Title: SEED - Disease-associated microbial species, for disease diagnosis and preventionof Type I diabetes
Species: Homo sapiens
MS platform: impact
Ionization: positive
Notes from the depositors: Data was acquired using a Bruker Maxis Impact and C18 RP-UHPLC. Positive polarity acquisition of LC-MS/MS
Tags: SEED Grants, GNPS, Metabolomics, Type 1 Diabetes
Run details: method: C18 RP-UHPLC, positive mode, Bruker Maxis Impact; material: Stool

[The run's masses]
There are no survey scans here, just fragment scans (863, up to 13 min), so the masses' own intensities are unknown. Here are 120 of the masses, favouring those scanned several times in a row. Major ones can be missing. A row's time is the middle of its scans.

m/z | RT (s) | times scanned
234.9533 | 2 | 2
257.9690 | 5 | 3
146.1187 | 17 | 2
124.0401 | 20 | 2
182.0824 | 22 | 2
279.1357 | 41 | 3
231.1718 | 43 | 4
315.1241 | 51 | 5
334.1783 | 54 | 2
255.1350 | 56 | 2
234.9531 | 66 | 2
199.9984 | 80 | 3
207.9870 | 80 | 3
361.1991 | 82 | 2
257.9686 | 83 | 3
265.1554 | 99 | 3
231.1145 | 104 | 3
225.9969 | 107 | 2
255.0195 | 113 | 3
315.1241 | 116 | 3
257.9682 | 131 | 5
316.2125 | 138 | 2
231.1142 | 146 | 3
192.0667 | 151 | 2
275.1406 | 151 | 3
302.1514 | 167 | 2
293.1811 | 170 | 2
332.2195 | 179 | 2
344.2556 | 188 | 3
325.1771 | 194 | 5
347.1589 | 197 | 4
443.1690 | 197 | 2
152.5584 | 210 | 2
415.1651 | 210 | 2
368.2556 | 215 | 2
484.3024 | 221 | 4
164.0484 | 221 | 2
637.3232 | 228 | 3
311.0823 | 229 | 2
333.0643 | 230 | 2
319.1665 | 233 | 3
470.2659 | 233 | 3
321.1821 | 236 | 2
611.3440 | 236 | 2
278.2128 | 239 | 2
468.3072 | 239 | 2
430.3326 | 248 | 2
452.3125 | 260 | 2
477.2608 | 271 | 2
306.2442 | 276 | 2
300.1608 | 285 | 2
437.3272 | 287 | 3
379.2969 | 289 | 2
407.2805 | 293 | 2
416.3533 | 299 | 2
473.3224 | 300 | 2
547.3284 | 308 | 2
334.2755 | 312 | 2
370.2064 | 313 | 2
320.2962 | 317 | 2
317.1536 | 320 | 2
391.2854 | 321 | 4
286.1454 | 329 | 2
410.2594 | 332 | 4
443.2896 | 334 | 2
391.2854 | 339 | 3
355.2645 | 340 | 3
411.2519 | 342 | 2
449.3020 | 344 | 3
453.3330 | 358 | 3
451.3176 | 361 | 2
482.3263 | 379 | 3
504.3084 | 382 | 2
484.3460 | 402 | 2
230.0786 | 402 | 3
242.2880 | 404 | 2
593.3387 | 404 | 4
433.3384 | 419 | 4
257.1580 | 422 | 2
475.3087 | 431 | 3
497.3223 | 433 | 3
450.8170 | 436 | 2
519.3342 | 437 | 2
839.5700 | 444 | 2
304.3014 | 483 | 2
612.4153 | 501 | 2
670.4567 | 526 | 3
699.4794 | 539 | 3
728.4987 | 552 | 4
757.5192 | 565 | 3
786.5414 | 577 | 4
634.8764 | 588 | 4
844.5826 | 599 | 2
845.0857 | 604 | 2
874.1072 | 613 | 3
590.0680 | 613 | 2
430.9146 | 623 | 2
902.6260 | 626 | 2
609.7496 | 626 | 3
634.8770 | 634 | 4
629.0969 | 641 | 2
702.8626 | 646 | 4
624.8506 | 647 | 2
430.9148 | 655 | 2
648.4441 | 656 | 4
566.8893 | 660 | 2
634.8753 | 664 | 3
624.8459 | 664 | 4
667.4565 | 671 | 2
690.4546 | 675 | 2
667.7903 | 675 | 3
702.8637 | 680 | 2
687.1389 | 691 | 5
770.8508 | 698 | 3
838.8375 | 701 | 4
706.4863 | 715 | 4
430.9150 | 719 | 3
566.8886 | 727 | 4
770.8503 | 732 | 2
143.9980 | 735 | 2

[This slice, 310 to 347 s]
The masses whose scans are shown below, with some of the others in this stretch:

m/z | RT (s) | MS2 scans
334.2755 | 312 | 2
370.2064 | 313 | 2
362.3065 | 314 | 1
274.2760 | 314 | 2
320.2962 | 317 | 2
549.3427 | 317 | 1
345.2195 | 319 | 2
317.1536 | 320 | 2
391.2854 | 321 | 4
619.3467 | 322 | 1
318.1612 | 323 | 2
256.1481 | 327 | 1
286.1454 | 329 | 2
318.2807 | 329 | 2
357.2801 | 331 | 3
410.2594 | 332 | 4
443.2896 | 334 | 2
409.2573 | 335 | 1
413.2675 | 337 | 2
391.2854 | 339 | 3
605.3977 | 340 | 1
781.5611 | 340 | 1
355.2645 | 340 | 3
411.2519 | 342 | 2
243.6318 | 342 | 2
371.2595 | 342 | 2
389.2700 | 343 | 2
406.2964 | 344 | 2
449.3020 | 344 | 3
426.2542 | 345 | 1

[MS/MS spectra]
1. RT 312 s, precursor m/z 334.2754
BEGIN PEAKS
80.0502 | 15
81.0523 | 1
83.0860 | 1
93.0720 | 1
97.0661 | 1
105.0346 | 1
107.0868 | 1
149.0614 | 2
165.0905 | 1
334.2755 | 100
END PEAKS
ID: [M]+ of C21H36NO2; a weak lead is 16-pyridin-1-ium-1-ylhexadecanoic acid, O=C(O)CCCCCCCCCCCCCCC[n+]1ccccc1 or something close to it.
Assigned peaks: 334.2755 C21H36NO2+ precursor | 149.0614 C9H9O2+ | 107.0868 C8H11+ | 105.0346 C7H5O+ | 97.0661 C6H9O+ | 83.0860 C6H11+ | 80.0502 C5H6N+

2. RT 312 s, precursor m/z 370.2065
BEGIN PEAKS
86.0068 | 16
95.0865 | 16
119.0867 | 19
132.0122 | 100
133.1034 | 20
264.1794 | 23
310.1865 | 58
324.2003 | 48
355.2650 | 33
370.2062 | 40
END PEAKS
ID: Tentative composition C19H32NO4S+.
Assigned peaks: 370.2062 C19H32NO4S+ precursor | 324.2003 C18H30NO2S+ loss of CH2O2 | 310.1865 C17H28NO2S+ loss of C2H4O2 | 264.1794 C16H26NS+ | 133.1034 C10H13+ | 132.0122 C4H6NO2S+ | 119.0867 C9H11+ | 95.0865 C7H11+ | 86.0068 C3H4NS+

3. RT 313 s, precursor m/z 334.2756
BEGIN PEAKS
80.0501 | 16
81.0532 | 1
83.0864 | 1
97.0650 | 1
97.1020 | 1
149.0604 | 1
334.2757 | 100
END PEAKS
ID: Likely 16-pyridin-1-ium-1-ylhexadecanoic acid, O=C(O)CCCCCCCCCCCCCCC[n+]1ccccc1 or a close isomer (C21H36NO2, [M]+).
Assigned peaks: 334.2757 C21H36NO2+ precursor | 149.0604 C9H9O2+ | 97.1020 C7H13+ | 83.0864 C6H11+ | 80.0501 C5H6N+

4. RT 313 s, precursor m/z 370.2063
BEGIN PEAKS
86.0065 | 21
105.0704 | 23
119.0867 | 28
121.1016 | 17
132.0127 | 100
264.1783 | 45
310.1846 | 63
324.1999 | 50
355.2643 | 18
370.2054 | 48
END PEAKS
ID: Likely formula C19H31NO4S ([M+H]+, ion C19H32NO4S+).
Assigned peaks: 370.2054 C19H32NO4S+ precursor | 324.1999 C18H30NO2S+ loss of CH2O2 | 310.1846 C17H28NO2S+ loss of C2H4O2 | 132.0127 C4H6NO2S+ | 121.1016 C9H13+ | 119.0867 C9H11+ | 105.0704 C8H9+ | 86.0065 C3H4NS+

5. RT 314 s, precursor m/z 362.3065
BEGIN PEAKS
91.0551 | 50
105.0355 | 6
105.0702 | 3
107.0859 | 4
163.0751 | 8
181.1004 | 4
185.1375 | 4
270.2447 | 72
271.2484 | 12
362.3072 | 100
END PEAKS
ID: [M]+ of C23H40NO2; a weak lead is C[N+](C)(CCCCCCCCCCCCCC(=O)O)Cc1ccccc1 or something close to it.
Assigned peaks: 362.3072 C23H40NO2+ precursor | 270.2447 C16H32NO2+ loss of C7H8 | 107.0859 C8H11+ | 105.0702 C8H9+ | 105.0355 C7H5O+ | 91.0551 C7H7+

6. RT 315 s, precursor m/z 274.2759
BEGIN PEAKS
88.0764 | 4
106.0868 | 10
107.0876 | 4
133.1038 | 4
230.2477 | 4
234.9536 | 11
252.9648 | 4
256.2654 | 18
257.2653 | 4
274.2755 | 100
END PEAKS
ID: Tentative composition C16H36NO2+.

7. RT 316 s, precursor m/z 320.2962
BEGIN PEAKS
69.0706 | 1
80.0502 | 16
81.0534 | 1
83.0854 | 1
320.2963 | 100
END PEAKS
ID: Likely formula C21H38NO ([M]+, ion C21H38NO+).
Possible structures for C21H38NO [M]+ (probability): 16-pyridin-1-ium-1-ylhexadecan-1-ol, OCCCCCCCCCCCCCCCC[n+]1ccccc1 16% | not listed 84%
Assigned peaks: 320.2963 C21H38NO+ precursor | 83.0854 C6H11+ | 80.0502 C5H6N+

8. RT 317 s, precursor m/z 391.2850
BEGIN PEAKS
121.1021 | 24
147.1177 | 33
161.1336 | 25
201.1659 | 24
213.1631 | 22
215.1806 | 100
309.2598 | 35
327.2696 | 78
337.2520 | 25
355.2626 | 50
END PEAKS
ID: 12-Ketolithocholic acid, C24H38O4, [M+H]+, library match (level 2). SMILES CC(CCC(=O)O)C1CCC2C3CCC4CC(O)CCC4(C)C3CC(=O)C12C.
Assigned peaks: 327.2696 C23H35O+ loss of CH2O2 + H2O | 309.2598 C23H33+ | 215.1806 C16H23+ | 201.1659 C15H21+ | 161.1336 C12H17+ | 147.1177 C11H15+ | 121.1021 C9H13+

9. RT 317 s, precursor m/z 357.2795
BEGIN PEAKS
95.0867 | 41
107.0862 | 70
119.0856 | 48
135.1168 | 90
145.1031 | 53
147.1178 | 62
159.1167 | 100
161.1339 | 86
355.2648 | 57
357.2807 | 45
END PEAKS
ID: The ion is C24H37O2+.
Assigned peaks: 357.2807 C24H37O2+ precursor | 161.1339 C12H17+ | 159.1167 C12H15+ | 147.1178 C11H15+ | 145.1031 C11H13+ | 135.1168 C10H15+ | 119.0856 C9H11+ | 107.0862 C8H11+ | 95.0867 C7H11+

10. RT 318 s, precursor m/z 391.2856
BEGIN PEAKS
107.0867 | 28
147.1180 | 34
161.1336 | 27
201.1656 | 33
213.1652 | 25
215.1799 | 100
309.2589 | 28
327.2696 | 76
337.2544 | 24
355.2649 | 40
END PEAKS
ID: [M+H]+, C24H38O4, CC(CCC(=O)O)C1CCC2C3CCC4CC(O)CCC4(C)C3CC(=O)C12C, 12-Ketolithocholic acid [level 2].
Assigned peaks: 355.2649 C24H35O2+ loss of 2 H2O | 337.2544 C24H33O+ loss of 3 H2O | 327.2696 C23H35O+ loss of CH2O2 + H2O | 309.2589 C23H33+ | 215.1799 C16H23+ | 213.1652 C16H21+ | 201.1656 C15H21+ | 161.1336 C12H17+ | 147.1180 C11H15+ | 107.0867 C8H11+

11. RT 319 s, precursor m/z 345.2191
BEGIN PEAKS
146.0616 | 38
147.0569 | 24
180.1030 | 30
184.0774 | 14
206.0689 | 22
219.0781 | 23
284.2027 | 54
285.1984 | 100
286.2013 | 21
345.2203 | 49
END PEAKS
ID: Likely formula C20H28N2O3 ([M+H]+, ion C20H29N2O3+).
Assigned peaks: 345.2203 C20H29N2O3+ precursor | 285.1984 C18H25N2O+ loss of C2H4O2 | 284.2027 C19H26NO+ loss of CH3NO2 | 219.0781 C11H11N2O3+ | 206.0689 C10H10N2O3+• | 184.0774 C12H10NO+ | 180.1030 C10H14NO2+ | 147.0569 C8H7N2O+ | 146.0616 C9H8NO+

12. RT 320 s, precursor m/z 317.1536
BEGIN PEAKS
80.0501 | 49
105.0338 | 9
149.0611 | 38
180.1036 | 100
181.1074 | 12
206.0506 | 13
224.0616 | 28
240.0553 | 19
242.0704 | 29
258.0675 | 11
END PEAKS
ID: Tentative composition C17H21N2O4+. A better scan would help confirm this.
Assigned peaks: 242.0704 C13H10N2O3+• | 180.1036 C10H14NO2+ | 149.0611 C9H9O2+ | 105.0338 C7H5O+ | 80.0501 C5H6N+

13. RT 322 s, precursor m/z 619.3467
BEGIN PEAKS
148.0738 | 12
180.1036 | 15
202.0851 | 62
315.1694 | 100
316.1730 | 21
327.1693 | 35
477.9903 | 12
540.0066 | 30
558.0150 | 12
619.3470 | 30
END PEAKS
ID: Likely Stercobilinogen, CCC1C(=O)NC(Cc2[nH]c(Cc3[nH]c(CC4NC(=O)C(C)C4CC)c(C)c3CCC(=O)O)c(CCC(=O)O)c2C)C1C (C33H48N4O6, [M+Na]+).
Possible structures for C33H48N4O6 [M+Na]+ (probability): Stercobilinogen, CCC1C(=O)NC(Cc2[nH]c(Cc3[nH]c(CC4NC(=O)C(C)C4CC)c(C)c3CCC(=O)O)c(CCC(=O)O)c2C)C1C 71% | not listed 29%
Assigned peaks: 619.3470 C33H48N4NaO6+ precursor | 180.1036 C10H14NO2+

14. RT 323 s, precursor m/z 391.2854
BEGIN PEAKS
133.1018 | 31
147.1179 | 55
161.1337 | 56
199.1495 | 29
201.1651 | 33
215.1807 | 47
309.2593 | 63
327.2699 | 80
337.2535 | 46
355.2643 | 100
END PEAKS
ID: [M+H]+, C24H38O4, CC(CCC(=O)O)C1CCC2C3CCC4CC(O)CCC4(C)C3CC(=O)C12C, 12-Ketolithocholic acid [level 2].
Assigned peaks: 355.2643 C24H35O2+ loss of 2 H2O | 337.2535 C24H33O+ loss of 3 H2O | 327.2699 C23H35O+ loss of CH2O2 + H2O | 309.2593 C23H33+ | 215.1807 C16H23+ | 201.1651 C15H21+ | 199.1495 C15H19+ | 161.1337 C12H17+ | 147.1179 C11H15+ | 133.1018 C10H13+

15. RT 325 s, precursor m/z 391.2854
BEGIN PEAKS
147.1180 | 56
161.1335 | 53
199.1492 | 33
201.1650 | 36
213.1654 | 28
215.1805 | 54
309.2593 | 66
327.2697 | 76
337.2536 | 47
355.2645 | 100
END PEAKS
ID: Level 2: 12-Ketolithocholic acid | C24H38O4 | [M+H]+ | CC(CCC(=O)O)C1CCC2C3CCC4CC(O)CCC4(C)C3CC(=O)C12C.
Assigned peaks: 355.2645 C24H35O2+ loss of 2 H2O | 337.2536 C24H33O+ loss of 3 H2O | 327.2697 C23H35O+ loss of CH2O2 + H2O | 309.2593 C23H33+ | 215.1805 C16H23+ | 213.1654 C16H21+ | 201.1650 C15H21+ | 199.1492 C15H19+ | 161.1335 C12H17+ | 147.1180 C11H15+

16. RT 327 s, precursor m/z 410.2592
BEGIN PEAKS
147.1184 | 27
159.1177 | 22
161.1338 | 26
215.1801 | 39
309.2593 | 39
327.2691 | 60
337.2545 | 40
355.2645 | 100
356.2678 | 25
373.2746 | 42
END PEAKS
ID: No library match. No confident formula. Low-mass fragments fit 161.1338 C12H17+, 159.1177 C12H15+, 147.1184 C11H15+.

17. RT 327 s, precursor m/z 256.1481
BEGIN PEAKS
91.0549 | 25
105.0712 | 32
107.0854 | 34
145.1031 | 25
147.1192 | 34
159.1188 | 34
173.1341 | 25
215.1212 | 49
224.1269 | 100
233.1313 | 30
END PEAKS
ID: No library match. No confident formula. Low-mass fragments fit 173.1341 C13H17+, 159.1188 C12H15+, 147.1192 C11H15+, 145.1031 C11H13+, 105.0712 C8H9+, 91.0549 C7H7+. Possible markers: 91.0549 (benzyl or tropylium).

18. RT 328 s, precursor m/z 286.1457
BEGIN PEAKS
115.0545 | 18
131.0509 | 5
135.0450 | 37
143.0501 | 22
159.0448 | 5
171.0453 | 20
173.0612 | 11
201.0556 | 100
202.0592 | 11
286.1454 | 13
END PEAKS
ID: Neutral formula C17H19NO3 ([M+H]+); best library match Piperine, SMILES O=C(C=CC=Cc1ccc2c(c1)OCO2)N1CCCCC1.
Assigned peaks: 286.1454 C17H20NO3+ precursor | 201.0556 C12H9O3+ (piece *C(=O)C=CC=Cc1ccc2c(c1)OCO2) | 173.0612 C11H9O2+ (piece *C=CC=Cc1ccc2c(c1)OCO2) | 171.0453 C11H7O2+ | 159.0448 C10H7O2+ | 143.0501 C10H7O+ | 135.0450 C8H7O2+ | 115.0545 C9H7+

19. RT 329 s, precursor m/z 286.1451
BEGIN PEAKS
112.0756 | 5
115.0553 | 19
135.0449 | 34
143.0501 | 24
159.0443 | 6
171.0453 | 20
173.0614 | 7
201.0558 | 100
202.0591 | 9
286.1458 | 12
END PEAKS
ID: Neutral formula C17H19NO3 ([M+H]+); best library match Piperine, SMILES O=C(C=CC=Cc1ccc2c(c1)OCO2)N1CCCCC1.
Assigned peaks: 286.1458 C17H20NO3+ precursor | 201.0558 C12H9O3+ (piece *C(=O)C=CC=Cc1ccc2c(c1)OCO2) | 173.0614 C11H9O2+ (piece *C=CC=Cc1ccc2c(c1)OCO2) | 171.0453 C11H7O2+ | 159.0443 C10H7O2+ | 143.0501 C10H7O+ | 135.0449 C8H7O2+ | 115.0553 C9H7+ | 112.0756 C6H10NO+ (piece *C(=O)N1CCCCC1)

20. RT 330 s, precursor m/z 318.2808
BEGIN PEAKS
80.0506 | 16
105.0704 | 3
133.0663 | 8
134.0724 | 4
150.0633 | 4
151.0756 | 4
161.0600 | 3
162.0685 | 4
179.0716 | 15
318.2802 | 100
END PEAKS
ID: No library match. No confident formula. Low-mass fragments fit 105.0704 C8H9+, 80.0506 C5H6N+.

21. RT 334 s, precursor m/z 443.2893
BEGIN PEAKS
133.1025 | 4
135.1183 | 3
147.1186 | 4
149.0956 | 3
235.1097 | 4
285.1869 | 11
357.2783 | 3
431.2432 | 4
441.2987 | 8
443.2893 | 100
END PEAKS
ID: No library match. No confident formula. Low-mass fragments fit 147.1186 C11H15+, 135.1183 C10H15+, 133.1025 C10H13+.

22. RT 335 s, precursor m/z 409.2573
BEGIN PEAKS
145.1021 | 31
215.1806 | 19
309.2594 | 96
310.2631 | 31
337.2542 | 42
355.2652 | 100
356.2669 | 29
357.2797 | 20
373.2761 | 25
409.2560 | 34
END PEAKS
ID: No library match. No confident formula. Low-mass fragments fit 145.1021 C11H13+.

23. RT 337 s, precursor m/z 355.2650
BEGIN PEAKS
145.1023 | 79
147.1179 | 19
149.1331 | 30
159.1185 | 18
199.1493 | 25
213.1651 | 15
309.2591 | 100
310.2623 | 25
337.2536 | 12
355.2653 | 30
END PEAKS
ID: The ion is C24H35O2+. Class: Steroids and steroid derivatives. Possibly formed in the source.
Assigned peaks: 355.2653 C24H35O2+ precursor | 337.2536 C24H33O+ loss of H2O | 309.2591 C23H33+ loss of CH2O2 | 213.1651 C16H21+ | 199.1493 C15H19+ | 159.1185 C12H15+ | 149.1331 C11H17+ | 147.1179 C11H15+ | 145.1023 C11H13+

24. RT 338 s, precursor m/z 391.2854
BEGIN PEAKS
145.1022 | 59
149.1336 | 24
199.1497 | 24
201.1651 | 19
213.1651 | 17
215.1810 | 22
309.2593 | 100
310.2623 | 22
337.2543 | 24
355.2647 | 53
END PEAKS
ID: Putatively 12-Ketolithocholic acid (C24H38O4, [M+H]+): CC(CCC(=O)O)C1CCC2C3CCC4CC(O)CCC4(C)C3CC(=O)C12C.
Assigned peaks: 355.2647 C24H35O2+ loss of 2 H2O | 337.2543 C24H33O+ loss of 3 H2O | 309.2593 C23H33+ | 215.1810 C16H23+ | 213.1651 C16H21+ | 201.1651 C15H21+ | 199.1497 C15H19+ | 149.1336 C11H17+ | 145.1022 C11H13+

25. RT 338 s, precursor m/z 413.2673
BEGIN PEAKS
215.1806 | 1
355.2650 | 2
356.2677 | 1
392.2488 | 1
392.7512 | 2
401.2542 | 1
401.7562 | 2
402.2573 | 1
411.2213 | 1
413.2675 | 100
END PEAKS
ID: Appears at about the same time as scan 24, and together they fit one molecule, C24H38O4, as [M+H]+ there and [M+Na]+ here. That would make the ion C24H38NaO4+.

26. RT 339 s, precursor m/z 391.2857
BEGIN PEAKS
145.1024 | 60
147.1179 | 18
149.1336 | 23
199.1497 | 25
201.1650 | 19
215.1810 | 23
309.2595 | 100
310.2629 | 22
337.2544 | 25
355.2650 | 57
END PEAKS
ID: 12-Ketolithocholic acid, C24H38O4, [M+H]+, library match (level 2). SMILES CC(CCC(=O)O)C1CCC2C3CCC4CC(O)CCC4(C)C3CC(=O)C12C.
Assigned peaks: 355.2650 C24H35O2+ loss of 2 H2O | 337.2544 C24H33O+ loss of 3 H2O | 309.2595 C23H33+ | 215.1810 C16H23+ | 201.1650 C15H21+ | 199.1497 C15H19+ | 149.1336 C11H17+ | 147.1179 C11H15+ | 145.1024 C11H13+

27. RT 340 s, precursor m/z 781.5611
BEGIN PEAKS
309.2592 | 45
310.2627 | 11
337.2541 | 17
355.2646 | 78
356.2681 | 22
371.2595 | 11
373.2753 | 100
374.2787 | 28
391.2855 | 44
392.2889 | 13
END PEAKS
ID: Elutes with scan 24, and the two masses fit one molecule, C24H38O4, as [M+H]+ there and [2M+H]+ here. That would make the ion C48H77O8+.
Assigned peaks: 391.2855 C24H39O4+ | 373.2753 C24H37O3+ | 371.2595 C24H35O3+ | 355.2646 C24H35O2+ | 337.2541 C24H33O+ | 309.2592 C23H33+

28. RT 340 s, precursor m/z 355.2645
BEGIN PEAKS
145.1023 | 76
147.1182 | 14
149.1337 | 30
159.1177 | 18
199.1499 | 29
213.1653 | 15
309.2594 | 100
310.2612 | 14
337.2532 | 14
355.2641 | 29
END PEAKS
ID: Appears at about the same time as scan 24, and the two masses fit one molecule, C24H38O4, as [M+H]+ there and [M+H-2H2O]+ here. That would make the ion C24H35O2+.
Assigned peaks: 355.2641 C24H35O2+ precursor | 337.2532 C24H33O+ loss of H2O | 309.2594 C23H33+ loss of CH2O2 | 213.1653 C16H21+ | 199.1499 C15H19+ | 159.1177 C12H15+ | 149.1337 C11H17+ | 147.1182 C11H15+ | 145.1023 C11H13+

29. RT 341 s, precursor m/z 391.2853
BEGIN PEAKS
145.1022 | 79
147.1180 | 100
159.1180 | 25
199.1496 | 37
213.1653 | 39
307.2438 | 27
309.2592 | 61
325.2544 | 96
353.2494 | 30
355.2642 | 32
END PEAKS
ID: Level 3: C24H38O4 | [M+H]+ | 12-Ketolithocholic acid or isomer | CC(CCC(=O)O)C1CCC2C3CCC4CC(O)CCC4(C)C3CC(=O)C12C.
Assigned peaks: 355.2642 C24H35O2+ loss of 2 H2O | 309.2592 C23H33+ | 213.1653 C16H21+ | 199.1496 C15H19+ | 159.1180 C12H15+ | 147.1180 C11H15+ | 145.1022 C11H13+

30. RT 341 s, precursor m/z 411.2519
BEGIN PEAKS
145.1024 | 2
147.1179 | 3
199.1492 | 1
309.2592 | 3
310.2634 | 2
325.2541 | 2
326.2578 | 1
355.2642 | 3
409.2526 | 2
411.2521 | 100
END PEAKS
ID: [M+Na]+ of C24H36O4; best candidate, uncertain: 3,12-Diketocholanic acid, CC(CCC(=O)O)C1CCC2C3CCC4CC(=O)CCC4(C)C3CC(=O)C12C.
Possible structures for C24H36O4 [M+Na]+ (probability): 3,12-Diketocholanic acid, CC(CCC(=O)O)C1CCC2C3CCC4CC(=O)CCC4(C)C3CC(=O)C12C 56% | not listed 44%
Assigned peaks: 411.2521 C24H36NaO4+ precursor | 199.1492 C15H19+ | 147.1179 C11H15+ | 145.1024 C11H13+

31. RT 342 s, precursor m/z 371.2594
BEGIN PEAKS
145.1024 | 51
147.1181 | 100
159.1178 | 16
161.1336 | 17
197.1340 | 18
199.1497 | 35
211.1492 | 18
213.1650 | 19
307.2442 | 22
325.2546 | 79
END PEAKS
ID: Appears at about the same time as scan 30, and together they fit one molecule, C24H36O4, as [M+Na]+ there and [M+H-H2O]+ here. The ion is then C24H35O3+.
Assigned peaks: 325.2546 C23H33O+ loss of CH2O2 | 307.2442 C23H31+ loss of CH2O2 + H2O | 213.1650 C16H21+ | 211.1492 C16H19+ | 199.1497 C15H19+ | 197.1340 C15H17+ | 161.1336 C12H17+ | 159.1178 C12H15+ | 147.1181 C11H15+ | 145.1024 C11H13+

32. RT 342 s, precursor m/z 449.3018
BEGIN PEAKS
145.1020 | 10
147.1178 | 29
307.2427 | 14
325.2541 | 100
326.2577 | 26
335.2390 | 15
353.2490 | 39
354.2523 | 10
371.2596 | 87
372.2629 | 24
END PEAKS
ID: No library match. Candidate ion formulas, none certain: C25H41N2O5+, score 0.23. Low-mass fragments fit 147.1178 C11H15+, 145.1020 C11H13+.

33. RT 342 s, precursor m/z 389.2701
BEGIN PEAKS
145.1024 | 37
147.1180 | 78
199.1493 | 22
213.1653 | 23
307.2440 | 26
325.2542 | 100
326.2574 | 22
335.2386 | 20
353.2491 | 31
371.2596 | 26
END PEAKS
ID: Comes out with scan 30, and together they fit one molecule, C24H36O4, as [M+Na]+ there and [M+H]+ here. So this ion is probably C24H37O4+.
Assigned peaks: 371.2596 C24H35O3+ loss of H2O | 353.2491 C24H33O2+ loss of 2 H2O | 335.2386 C24H31O+ loss of 3 H2O | 325.2542 C23H33O+ loss of CH2O2 + H2O | 307.2440 C23H31+ | 213.1653 C16H21+ | 199.1493 C15H19+ | 147.1180 C11H15+ | 145.1024 C11H13+

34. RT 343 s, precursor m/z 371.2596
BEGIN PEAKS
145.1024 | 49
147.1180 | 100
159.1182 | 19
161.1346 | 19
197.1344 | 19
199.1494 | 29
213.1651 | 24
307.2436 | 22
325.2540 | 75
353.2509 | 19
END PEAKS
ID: Comes out with scan 30, and the two masses fit one molecule, C24H36O4, as [M+Na]+ there and [M+H-H2O]+ here. So this ion is probably C24H35O3+.
Assigned peaks: 353.2509 C24H33O2+ loss of H2O | 325.2540 C23H33O+ loss of CH2O2 | 307.2436 C23H31+ loss of CH2O2 + H2O | 213.1651 C16H21+ | 199.1494 C15H19+ | 197.1344 C15H17+ | 161.1346 C12H17+ | 159.1182 C12H15+ | 147.1180 C11H15+ | 145.1024 C11H13+

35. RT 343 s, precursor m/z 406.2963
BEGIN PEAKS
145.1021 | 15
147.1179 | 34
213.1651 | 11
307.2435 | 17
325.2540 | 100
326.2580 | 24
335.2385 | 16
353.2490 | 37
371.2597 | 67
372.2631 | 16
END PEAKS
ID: Comes out with scan 30, and together they fit one molecule, C24H36O4, as [M+Na]+ there and [M+NH4]+ here. That would make the ion C24H40NO4+.
Possible structures for C24H36O4 [M+NH4]+ (probability): 3,12-Diketocholanic acid, CC(CCC(=O)O)C1CCC2C3CCC4CC(=O)CCC4(C)C3CC(=O)C12C 45% | 3,7-Diketocholanic acid, CC(CCC(=O)O)C1CCC2C3C(=O)CC4CC(=O)CCC4(C)C3CCC12C 7% | not listed 48%
Assigned peaks: 371.2597 C24H35O3+ loss of H2O + NH3 | 353.2490 C24H33O2+ loss of 2 H2O + NH3 | 335.2385 C24H31O+ | 325.2540 C23H33O+ | 307.2435 C23H31+ | 213.1651 C16H21+ | 147.1179 C11H15+ | 145.1021 C11H13+

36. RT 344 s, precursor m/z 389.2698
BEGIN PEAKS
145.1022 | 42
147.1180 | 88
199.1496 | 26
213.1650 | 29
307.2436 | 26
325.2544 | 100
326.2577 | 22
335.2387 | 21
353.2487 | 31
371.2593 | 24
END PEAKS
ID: Comes out with scan 30, and the two masses fit one molecule, C24H36O4, as [M+Na]+ there and [M+H]+ here. The ion is then C24H37O4+.
Assigned peaks: 371.2593 C24H35O3+ loss of H2O | 353.2487 C24H33O2+ loss of 2 H2O | 335.2387 C24H31O+ loss of 3 H2O | 325.2544 C23H33O+ loss of CH2O2 + H2O | 307.2436 C23H31+ | 213.1650 C16H21+ | 199.1496 C15H19+ | 147.1180 C11H15+ | 145.1022 C11H13+

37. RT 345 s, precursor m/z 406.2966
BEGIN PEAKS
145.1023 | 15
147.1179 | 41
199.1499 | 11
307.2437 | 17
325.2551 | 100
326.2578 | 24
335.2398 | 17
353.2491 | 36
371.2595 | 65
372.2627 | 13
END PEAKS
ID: Appears at about the same time as scan 30, and the two masses fit one molecule, C24H36O4, as [M+Na]+ there and [M+NH4]+ here. So this ion is probably C24H40NO4+.
Possible structures for C24H36O4 [M+NH4]+ (probability): 3,12-Diketocholanic acid, CC(CCC(=O)O)C1CCC2C3CCC4CC(=O)CCC4(C)C3CC(=O)C12C 45% | 3,7-Diketocholanic acid, CC(CCC(=O)O)C1CCC2C3C(=O)CC4CC(=O)CCC4(C)C3CCC12C 7% | not listed 48%
Assigned peaks: 371.2595 C24H35O3+ loss of H2O + NH3 | 353.2491 C24H33O2+ loss of 2 H2O + NH3 | 335.2398 C24H31O+ | 325.2551 C23H33O+ | 307.2437 C23H31+ | 199.1499 C15H19+ | 147.1179 C11H15+ | 145.1023 C11H13+

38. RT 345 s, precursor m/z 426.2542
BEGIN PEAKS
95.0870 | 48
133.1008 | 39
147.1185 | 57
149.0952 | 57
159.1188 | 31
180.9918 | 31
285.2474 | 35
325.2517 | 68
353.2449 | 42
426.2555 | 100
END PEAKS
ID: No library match. No confident formula. Low-mass fragments fit 159.1188 C12H15+, 147.1185 C11H15+, 95.0870 C7H11+.

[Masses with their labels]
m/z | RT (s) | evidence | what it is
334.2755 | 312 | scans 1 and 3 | likely 16-pyridin-1-ium-1-ylhexadecanoic acid or an isomer, C21H36NO2 [M]+
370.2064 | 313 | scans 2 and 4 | probably C19H31NO4S [M+H]+
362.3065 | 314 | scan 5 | tentatively C[N+](C)(CCCCCCCCCCCCCC(=O)O)Cc1ccccc1 or an isomer, C23H40NO2 [M]+
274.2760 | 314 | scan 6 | tentatively C16H36NO2+
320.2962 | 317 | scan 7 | probably C21H38NO [M]+
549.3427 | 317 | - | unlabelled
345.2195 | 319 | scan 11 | probably C20H28N2O3 [M+H]+
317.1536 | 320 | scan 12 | tentatively C17H21N2O4+
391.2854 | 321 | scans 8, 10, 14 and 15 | putatively 12-Ketolithocholic acid, C24H38O4 [M+H]+
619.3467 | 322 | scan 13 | likely Stercobilinogen, C33H48N4O6 [M+Na]+
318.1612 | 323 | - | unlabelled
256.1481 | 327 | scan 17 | unlabelled
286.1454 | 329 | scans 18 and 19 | putatively Piperine, C17H19NO3 [M+H]+
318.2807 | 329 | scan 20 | unlabelled
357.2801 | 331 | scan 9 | C24H37O2+
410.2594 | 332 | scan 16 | unlabelled
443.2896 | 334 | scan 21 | unlabelled
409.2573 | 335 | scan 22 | unlabelled
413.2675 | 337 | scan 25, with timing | probably [M+Na]+ of the molecule that gives 391.2854 (putatively 12-Ketolithocholic acid)
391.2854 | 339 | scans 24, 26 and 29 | putatively 12-Ketolithocholic acid, C24H38O4 [M+H]+
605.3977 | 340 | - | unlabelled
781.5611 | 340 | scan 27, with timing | probably [2M+H]+ of the molecule that gives 391.2854 (putatively 12-Ketolithocholic acid)
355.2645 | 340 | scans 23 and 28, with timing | probably [M+H-2H2O]+ of the molecule that gives 391.2854 (putatively 12-Ketolithocholic acid)
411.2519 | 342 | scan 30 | tentatively 3,12-Diketocholanic acid, C24H36O4 [M+Na]+
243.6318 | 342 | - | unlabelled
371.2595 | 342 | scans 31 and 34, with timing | probably [M+H-H2O]+ of the molecule that gives 411.2519 (tentatively 3,12-Diketocholanic acid)
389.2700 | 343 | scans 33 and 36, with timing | probably [M+H]+ of the molecule that gives 411.2519 (tentatively 3,12-Diketocholanic acid)
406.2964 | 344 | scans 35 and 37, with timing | probably [M+NH4]+ of the molecule that gives 411.2519 (tentatively 3,12-Diketocholanic acid)
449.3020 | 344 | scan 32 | unlabelled
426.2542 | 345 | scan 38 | unlabelled

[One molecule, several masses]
- At 339 s, 4 masses probably come from one molecule, putatively 12-Ketolithocholic acid (C24H38O4): 391.2854 [M+H]+, 413.2675 [M+Na]+, 355.2645 [M+H-2H2O]+ and 781.5611 [2M+H]+.
- At 342 s, 4 masses probably come from one molecule, tentatively 3,12-Diketocholanic acid (C24H36O4): 411.2519 [M+Na]+, 389.2700 [M+H]+, 406.2964 [M+NH4]+ and 371.2595 [M+H-H2O]+.